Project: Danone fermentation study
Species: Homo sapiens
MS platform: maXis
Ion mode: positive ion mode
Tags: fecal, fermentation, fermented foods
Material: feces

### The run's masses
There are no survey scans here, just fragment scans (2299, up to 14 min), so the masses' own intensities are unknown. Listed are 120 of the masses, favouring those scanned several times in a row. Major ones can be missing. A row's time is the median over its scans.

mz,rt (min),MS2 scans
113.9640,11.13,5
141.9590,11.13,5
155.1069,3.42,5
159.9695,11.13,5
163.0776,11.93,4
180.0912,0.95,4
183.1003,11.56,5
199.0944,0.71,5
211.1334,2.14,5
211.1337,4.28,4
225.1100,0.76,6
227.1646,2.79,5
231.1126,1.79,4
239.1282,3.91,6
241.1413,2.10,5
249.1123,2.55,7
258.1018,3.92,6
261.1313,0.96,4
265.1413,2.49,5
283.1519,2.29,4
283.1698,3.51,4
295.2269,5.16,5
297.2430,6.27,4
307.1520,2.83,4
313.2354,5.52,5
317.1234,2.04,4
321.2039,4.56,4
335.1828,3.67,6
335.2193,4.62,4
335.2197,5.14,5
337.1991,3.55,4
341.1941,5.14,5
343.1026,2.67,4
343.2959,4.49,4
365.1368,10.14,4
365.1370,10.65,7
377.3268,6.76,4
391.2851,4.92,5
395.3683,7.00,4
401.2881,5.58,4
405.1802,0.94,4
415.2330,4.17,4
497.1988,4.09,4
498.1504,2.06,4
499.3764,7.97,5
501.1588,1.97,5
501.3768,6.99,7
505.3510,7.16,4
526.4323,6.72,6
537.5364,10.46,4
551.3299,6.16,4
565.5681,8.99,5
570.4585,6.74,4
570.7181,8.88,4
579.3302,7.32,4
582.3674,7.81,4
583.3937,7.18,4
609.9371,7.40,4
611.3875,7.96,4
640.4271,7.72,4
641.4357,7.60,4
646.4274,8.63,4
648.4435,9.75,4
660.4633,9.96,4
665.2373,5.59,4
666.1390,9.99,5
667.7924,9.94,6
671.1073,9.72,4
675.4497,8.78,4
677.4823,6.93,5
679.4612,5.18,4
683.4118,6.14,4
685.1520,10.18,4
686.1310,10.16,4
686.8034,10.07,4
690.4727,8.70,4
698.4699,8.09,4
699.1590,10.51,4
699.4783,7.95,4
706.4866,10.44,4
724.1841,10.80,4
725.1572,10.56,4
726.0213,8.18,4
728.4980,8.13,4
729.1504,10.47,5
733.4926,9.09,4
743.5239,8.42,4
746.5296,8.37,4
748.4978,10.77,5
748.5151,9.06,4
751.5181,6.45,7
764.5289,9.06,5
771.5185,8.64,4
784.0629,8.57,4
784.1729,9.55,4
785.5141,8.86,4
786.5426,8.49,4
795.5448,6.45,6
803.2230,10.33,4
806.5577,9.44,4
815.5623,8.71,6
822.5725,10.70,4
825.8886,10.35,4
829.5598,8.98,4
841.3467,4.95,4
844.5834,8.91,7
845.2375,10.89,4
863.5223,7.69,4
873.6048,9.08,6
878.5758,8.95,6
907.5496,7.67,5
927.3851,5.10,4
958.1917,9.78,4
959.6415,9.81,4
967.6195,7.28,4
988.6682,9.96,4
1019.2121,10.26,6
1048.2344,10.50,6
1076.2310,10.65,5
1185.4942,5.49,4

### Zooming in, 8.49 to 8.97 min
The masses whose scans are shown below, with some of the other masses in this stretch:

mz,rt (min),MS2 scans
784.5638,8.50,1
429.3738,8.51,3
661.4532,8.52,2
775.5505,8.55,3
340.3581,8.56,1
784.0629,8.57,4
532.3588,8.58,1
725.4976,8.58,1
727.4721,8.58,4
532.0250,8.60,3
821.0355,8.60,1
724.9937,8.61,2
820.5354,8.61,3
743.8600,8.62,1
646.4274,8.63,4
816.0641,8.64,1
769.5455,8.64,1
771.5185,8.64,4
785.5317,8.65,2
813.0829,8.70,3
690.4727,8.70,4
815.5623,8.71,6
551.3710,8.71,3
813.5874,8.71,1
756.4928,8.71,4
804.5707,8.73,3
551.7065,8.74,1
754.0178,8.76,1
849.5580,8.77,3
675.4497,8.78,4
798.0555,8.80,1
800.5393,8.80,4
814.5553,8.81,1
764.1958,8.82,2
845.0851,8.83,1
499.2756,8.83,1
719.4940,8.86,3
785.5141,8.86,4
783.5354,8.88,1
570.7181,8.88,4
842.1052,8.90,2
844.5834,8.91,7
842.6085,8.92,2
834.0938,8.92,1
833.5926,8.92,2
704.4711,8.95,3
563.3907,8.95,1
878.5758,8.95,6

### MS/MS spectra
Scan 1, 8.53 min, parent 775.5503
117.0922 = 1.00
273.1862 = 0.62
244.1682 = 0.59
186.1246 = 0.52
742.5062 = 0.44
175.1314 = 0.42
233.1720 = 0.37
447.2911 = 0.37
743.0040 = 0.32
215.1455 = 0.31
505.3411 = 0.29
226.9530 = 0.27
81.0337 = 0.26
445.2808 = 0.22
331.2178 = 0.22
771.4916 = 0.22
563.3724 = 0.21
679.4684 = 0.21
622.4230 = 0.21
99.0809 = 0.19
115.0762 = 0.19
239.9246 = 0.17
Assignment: Small ions: 99.0809 C6H11O+, 81.0337 C5H5O+. No confident formula. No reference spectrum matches.

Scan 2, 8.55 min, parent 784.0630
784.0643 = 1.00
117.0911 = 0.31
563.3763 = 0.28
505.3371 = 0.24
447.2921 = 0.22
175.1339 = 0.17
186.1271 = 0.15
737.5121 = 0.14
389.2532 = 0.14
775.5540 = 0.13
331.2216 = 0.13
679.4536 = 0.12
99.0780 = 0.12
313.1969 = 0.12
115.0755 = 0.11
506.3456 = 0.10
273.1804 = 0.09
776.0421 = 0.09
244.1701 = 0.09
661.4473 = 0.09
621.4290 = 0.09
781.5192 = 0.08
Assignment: Small ions: 117.0911 C6H13O2+, 115.0755 C6H11O2+. No confident formula. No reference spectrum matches.

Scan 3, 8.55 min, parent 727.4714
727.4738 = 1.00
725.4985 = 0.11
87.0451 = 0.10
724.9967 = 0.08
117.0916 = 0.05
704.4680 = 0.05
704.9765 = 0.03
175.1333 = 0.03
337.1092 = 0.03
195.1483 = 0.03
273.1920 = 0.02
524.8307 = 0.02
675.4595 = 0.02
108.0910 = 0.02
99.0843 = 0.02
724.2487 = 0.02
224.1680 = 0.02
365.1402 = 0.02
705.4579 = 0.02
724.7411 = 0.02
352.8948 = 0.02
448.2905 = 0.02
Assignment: Small ions: 117.0916 C6H13O2+. No confident formula. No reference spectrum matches.

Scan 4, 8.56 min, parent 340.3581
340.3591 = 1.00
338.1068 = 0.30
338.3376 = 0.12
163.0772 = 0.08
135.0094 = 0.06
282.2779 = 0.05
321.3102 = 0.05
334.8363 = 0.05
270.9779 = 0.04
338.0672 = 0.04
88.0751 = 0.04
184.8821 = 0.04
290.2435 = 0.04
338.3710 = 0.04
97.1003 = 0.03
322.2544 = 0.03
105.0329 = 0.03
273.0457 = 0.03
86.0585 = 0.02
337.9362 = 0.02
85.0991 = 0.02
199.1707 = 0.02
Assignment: Ion formula probably C22H46NO+. This scan alone may not settle the call.

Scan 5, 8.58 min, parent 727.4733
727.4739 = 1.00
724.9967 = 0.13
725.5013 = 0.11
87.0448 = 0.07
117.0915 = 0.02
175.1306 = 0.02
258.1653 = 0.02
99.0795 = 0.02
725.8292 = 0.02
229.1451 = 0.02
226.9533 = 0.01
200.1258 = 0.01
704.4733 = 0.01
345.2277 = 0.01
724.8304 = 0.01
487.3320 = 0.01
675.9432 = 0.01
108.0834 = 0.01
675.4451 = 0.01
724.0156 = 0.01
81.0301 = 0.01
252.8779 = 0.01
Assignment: Small ions: 117.0915 C6H13O2+, 87.0448 C4H7O2+. No confident formula. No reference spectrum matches.

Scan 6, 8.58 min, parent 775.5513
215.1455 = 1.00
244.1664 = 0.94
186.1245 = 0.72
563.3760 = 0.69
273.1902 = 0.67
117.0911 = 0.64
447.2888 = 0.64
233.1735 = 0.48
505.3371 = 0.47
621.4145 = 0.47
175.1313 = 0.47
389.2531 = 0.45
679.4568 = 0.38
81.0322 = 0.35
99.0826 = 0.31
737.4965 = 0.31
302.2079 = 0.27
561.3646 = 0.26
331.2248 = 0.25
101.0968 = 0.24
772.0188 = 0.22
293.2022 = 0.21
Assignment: Small ions: 117.0911 C6H13O2+, 101.0968 C6H13O+. No confident formula. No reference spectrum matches.

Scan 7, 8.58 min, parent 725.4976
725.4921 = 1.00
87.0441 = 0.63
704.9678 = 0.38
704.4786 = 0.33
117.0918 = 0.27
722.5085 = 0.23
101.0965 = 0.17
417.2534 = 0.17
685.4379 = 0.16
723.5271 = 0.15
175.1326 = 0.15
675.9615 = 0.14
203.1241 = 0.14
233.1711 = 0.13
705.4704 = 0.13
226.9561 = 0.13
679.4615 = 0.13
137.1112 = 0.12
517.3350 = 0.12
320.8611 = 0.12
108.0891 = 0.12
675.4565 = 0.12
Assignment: Small ions: 117.0918 C6H13O2+, 101.0965 C6H13O+, 87.0441 C4H7O2+. No confident formula. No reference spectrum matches.

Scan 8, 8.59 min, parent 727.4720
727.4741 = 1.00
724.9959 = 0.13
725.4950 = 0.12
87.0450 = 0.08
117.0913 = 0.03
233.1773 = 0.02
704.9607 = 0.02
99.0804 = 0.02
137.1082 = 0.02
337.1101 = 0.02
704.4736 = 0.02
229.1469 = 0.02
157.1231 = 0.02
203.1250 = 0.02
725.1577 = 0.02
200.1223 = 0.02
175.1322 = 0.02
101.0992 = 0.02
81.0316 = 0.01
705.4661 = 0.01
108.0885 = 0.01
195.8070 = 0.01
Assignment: Small ions: 117.0913 C6H13O2+, 99.0804 C6H11O+. No confident formula. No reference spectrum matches.

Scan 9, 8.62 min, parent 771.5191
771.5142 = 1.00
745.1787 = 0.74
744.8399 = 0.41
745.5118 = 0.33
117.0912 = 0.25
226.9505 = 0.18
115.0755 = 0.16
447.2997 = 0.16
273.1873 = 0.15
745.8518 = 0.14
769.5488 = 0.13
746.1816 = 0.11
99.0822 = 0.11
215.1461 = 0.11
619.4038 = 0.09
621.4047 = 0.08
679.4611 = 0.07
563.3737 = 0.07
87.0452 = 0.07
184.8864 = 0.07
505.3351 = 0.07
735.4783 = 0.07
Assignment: Small ions: 117.0912 C6H13O2+, 115.0755 C6H11O2+. No confident formula. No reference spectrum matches.

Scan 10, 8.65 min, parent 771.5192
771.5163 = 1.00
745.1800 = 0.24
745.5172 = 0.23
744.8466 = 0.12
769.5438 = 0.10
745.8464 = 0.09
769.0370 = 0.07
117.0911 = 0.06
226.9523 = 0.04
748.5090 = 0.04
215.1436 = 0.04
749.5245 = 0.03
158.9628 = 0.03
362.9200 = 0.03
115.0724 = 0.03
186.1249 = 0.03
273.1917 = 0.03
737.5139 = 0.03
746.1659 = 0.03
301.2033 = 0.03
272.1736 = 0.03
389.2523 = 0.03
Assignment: Small ions: 117.0911 C6H13O2+. No confident formula. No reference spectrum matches.

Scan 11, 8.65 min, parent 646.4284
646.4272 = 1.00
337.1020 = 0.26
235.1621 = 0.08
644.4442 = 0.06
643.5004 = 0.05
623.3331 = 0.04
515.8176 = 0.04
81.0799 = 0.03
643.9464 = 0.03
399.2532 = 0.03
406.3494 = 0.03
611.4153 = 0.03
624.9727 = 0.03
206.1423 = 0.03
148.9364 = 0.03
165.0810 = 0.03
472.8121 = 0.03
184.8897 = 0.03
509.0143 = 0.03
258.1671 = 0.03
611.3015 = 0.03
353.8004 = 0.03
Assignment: No confident formula. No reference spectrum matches.

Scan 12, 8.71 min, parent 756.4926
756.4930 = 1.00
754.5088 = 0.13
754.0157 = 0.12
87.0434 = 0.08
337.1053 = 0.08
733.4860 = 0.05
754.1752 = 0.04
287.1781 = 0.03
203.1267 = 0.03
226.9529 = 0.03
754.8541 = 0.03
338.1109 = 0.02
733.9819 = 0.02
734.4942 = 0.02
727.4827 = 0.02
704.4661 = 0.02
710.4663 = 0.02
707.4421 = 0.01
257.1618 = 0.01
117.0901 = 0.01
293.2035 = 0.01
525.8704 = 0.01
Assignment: Ion formula probably C40H70NO12+. This scan alone may not settle the call.

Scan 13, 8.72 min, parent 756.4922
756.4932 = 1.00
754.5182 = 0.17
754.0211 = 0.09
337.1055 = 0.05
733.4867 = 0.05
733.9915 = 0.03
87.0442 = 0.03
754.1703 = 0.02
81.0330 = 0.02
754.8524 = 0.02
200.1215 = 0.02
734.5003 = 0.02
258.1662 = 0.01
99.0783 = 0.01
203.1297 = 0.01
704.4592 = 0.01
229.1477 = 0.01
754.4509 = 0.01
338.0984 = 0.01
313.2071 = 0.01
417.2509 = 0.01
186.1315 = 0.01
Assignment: Ion formula probably C40H70NO12+. This scan alone may not settle the call.

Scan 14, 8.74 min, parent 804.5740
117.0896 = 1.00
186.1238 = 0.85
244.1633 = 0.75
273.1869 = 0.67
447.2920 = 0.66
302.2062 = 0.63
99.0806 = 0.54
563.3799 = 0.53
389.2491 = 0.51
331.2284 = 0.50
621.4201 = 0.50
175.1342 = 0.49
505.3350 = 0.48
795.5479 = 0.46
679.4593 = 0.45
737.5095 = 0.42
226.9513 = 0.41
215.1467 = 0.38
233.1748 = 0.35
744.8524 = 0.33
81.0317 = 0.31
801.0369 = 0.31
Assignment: Small ions: 99.0806 C6H11O+. No confident formula. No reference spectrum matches.

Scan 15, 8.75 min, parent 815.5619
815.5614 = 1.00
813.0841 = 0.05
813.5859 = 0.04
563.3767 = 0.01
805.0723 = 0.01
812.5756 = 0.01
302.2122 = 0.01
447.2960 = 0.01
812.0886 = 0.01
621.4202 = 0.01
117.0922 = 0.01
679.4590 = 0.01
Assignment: Ion formula probably C42H82NNaO10P+. What was isolated is the M+1 isotope of that ion.

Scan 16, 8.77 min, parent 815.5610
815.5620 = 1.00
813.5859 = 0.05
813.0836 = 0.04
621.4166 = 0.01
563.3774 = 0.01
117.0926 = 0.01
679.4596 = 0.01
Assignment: Ion formula probably C42H82NNaO10P+. What was isolated is the M+1 isotope of that ion.

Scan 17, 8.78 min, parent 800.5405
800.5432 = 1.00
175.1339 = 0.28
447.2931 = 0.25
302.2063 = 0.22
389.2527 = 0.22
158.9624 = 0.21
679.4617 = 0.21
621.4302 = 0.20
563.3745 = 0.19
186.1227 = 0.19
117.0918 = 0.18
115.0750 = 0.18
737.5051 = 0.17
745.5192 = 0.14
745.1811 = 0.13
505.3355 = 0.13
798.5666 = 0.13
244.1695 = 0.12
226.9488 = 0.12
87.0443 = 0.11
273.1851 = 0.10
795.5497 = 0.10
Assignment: Ion formula probably C43H79NO10P+. This scan alone may not settle the call.

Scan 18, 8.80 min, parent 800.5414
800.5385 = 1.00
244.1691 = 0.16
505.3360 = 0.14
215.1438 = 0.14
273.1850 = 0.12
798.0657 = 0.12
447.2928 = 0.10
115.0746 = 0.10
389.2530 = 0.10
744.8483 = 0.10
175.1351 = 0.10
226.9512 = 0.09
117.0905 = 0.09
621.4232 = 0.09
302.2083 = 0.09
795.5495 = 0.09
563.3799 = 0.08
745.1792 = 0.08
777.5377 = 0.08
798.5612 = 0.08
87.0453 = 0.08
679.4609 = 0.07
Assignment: Ion formula probably C43H79NO10P+. This scan alone may not settle the call.

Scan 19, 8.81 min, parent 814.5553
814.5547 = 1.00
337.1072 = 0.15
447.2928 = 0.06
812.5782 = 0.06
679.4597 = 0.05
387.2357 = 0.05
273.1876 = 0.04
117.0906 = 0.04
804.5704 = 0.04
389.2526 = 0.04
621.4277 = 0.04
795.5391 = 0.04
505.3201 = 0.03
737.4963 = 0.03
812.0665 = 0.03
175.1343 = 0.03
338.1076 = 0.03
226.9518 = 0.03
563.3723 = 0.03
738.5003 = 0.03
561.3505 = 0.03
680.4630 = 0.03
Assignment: Ion formula probably C42H82NNaO10P+.

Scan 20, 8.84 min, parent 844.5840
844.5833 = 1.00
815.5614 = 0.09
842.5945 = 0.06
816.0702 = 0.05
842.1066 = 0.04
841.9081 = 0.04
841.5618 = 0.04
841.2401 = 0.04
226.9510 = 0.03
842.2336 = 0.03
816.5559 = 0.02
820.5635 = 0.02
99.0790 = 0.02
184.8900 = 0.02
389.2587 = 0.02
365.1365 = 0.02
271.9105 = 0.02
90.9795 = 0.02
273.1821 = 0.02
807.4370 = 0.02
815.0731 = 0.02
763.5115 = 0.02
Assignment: Ion formula probably C49H83NO8P+.

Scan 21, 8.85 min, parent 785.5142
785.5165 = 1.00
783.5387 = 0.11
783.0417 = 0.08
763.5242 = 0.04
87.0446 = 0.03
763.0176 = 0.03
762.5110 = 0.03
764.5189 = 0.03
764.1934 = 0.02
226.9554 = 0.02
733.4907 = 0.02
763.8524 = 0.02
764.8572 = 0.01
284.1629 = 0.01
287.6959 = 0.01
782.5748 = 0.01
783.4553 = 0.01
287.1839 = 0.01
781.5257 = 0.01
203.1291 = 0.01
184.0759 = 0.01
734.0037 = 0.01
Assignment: Small ions: 87.0446 C4H7O2+. No confident formula. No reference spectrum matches.

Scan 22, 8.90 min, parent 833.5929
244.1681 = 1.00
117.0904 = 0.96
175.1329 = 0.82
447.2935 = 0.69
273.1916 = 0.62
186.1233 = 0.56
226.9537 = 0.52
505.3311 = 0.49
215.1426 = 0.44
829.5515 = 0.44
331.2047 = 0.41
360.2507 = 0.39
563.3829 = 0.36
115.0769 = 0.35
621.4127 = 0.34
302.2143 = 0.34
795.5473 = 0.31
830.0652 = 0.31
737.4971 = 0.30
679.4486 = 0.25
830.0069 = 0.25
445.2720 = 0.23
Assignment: No confident formula. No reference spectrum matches.

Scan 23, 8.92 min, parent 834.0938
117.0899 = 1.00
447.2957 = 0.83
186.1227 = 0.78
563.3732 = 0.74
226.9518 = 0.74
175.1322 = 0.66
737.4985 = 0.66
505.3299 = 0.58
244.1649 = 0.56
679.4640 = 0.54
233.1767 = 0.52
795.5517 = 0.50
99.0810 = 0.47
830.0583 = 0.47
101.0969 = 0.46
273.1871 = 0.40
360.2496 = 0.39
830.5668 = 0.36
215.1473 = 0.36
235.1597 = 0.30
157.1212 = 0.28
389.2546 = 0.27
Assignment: Small ions: 101.0969 C6H13O+, 99.0810 C6H11O+. No confident formula. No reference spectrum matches.

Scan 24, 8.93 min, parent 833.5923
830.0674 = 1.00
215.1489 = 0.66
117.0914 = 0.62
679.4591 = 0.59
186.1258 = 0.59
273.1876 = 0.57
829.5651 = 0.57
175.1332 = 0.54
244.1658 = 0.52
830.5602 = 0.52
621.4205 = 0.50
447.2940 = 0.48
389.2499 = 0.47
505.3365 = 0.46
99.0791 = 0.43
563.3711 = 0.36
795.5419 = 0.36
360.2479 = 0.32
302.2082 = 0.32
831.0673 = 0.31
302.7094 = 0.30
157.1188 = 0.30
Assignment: Small ions: 117.0914 C6H13O2+. No confident formula. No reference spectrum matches.

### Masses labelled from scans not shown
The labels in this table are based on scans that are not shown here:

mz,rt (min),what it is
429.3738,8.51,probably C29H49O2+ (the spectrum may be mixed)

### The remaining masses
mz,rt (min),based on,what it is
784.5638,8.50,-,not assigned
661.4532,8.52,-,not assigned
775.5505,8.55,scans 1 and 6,not assigned
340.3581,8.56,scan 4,tentatively C22H46NO+
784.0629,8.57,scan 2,not assigned
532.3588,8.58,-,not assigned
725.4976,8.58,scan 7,not assigned
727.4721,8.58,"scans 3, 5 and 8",not assigned
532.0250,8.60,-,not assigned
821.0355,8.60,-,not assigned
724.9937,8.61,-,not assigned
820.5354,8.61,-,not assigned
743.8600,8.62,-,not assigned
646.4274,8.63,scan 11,not assigned
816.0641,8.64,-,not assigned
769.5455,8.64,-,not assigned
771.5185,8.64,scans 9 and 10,not assigned
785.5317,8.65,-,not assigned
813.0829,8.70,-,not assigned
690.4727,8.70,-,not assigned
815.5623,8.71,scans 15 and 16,perhaps an isotope peak of C42H82NNaO10P+
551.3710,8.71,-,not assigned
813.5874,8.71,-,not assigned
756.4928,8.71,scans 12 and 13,tentatively C40H70NO12+
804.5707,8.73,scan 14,not assigned
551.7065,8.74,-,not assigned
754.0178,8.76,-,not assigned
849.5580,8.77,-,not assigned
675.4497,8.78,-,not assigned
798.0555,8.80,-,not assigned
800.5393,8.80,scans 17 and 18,tentatively C43H79NO10P+
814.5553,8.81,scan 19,tentatively C42H82NNaO10P+
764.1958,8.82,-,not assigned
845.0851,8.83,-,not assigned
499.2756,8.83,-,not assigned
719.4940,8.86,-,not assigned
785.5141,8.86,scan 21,not assigned
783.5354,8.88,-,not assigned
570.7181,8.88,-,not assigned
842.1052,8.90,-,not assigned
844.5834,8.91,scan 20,tentatively C49H83NO8P+
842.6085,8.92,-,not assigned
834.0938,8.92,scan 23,not assigned
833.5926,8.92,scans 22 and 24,not assigned
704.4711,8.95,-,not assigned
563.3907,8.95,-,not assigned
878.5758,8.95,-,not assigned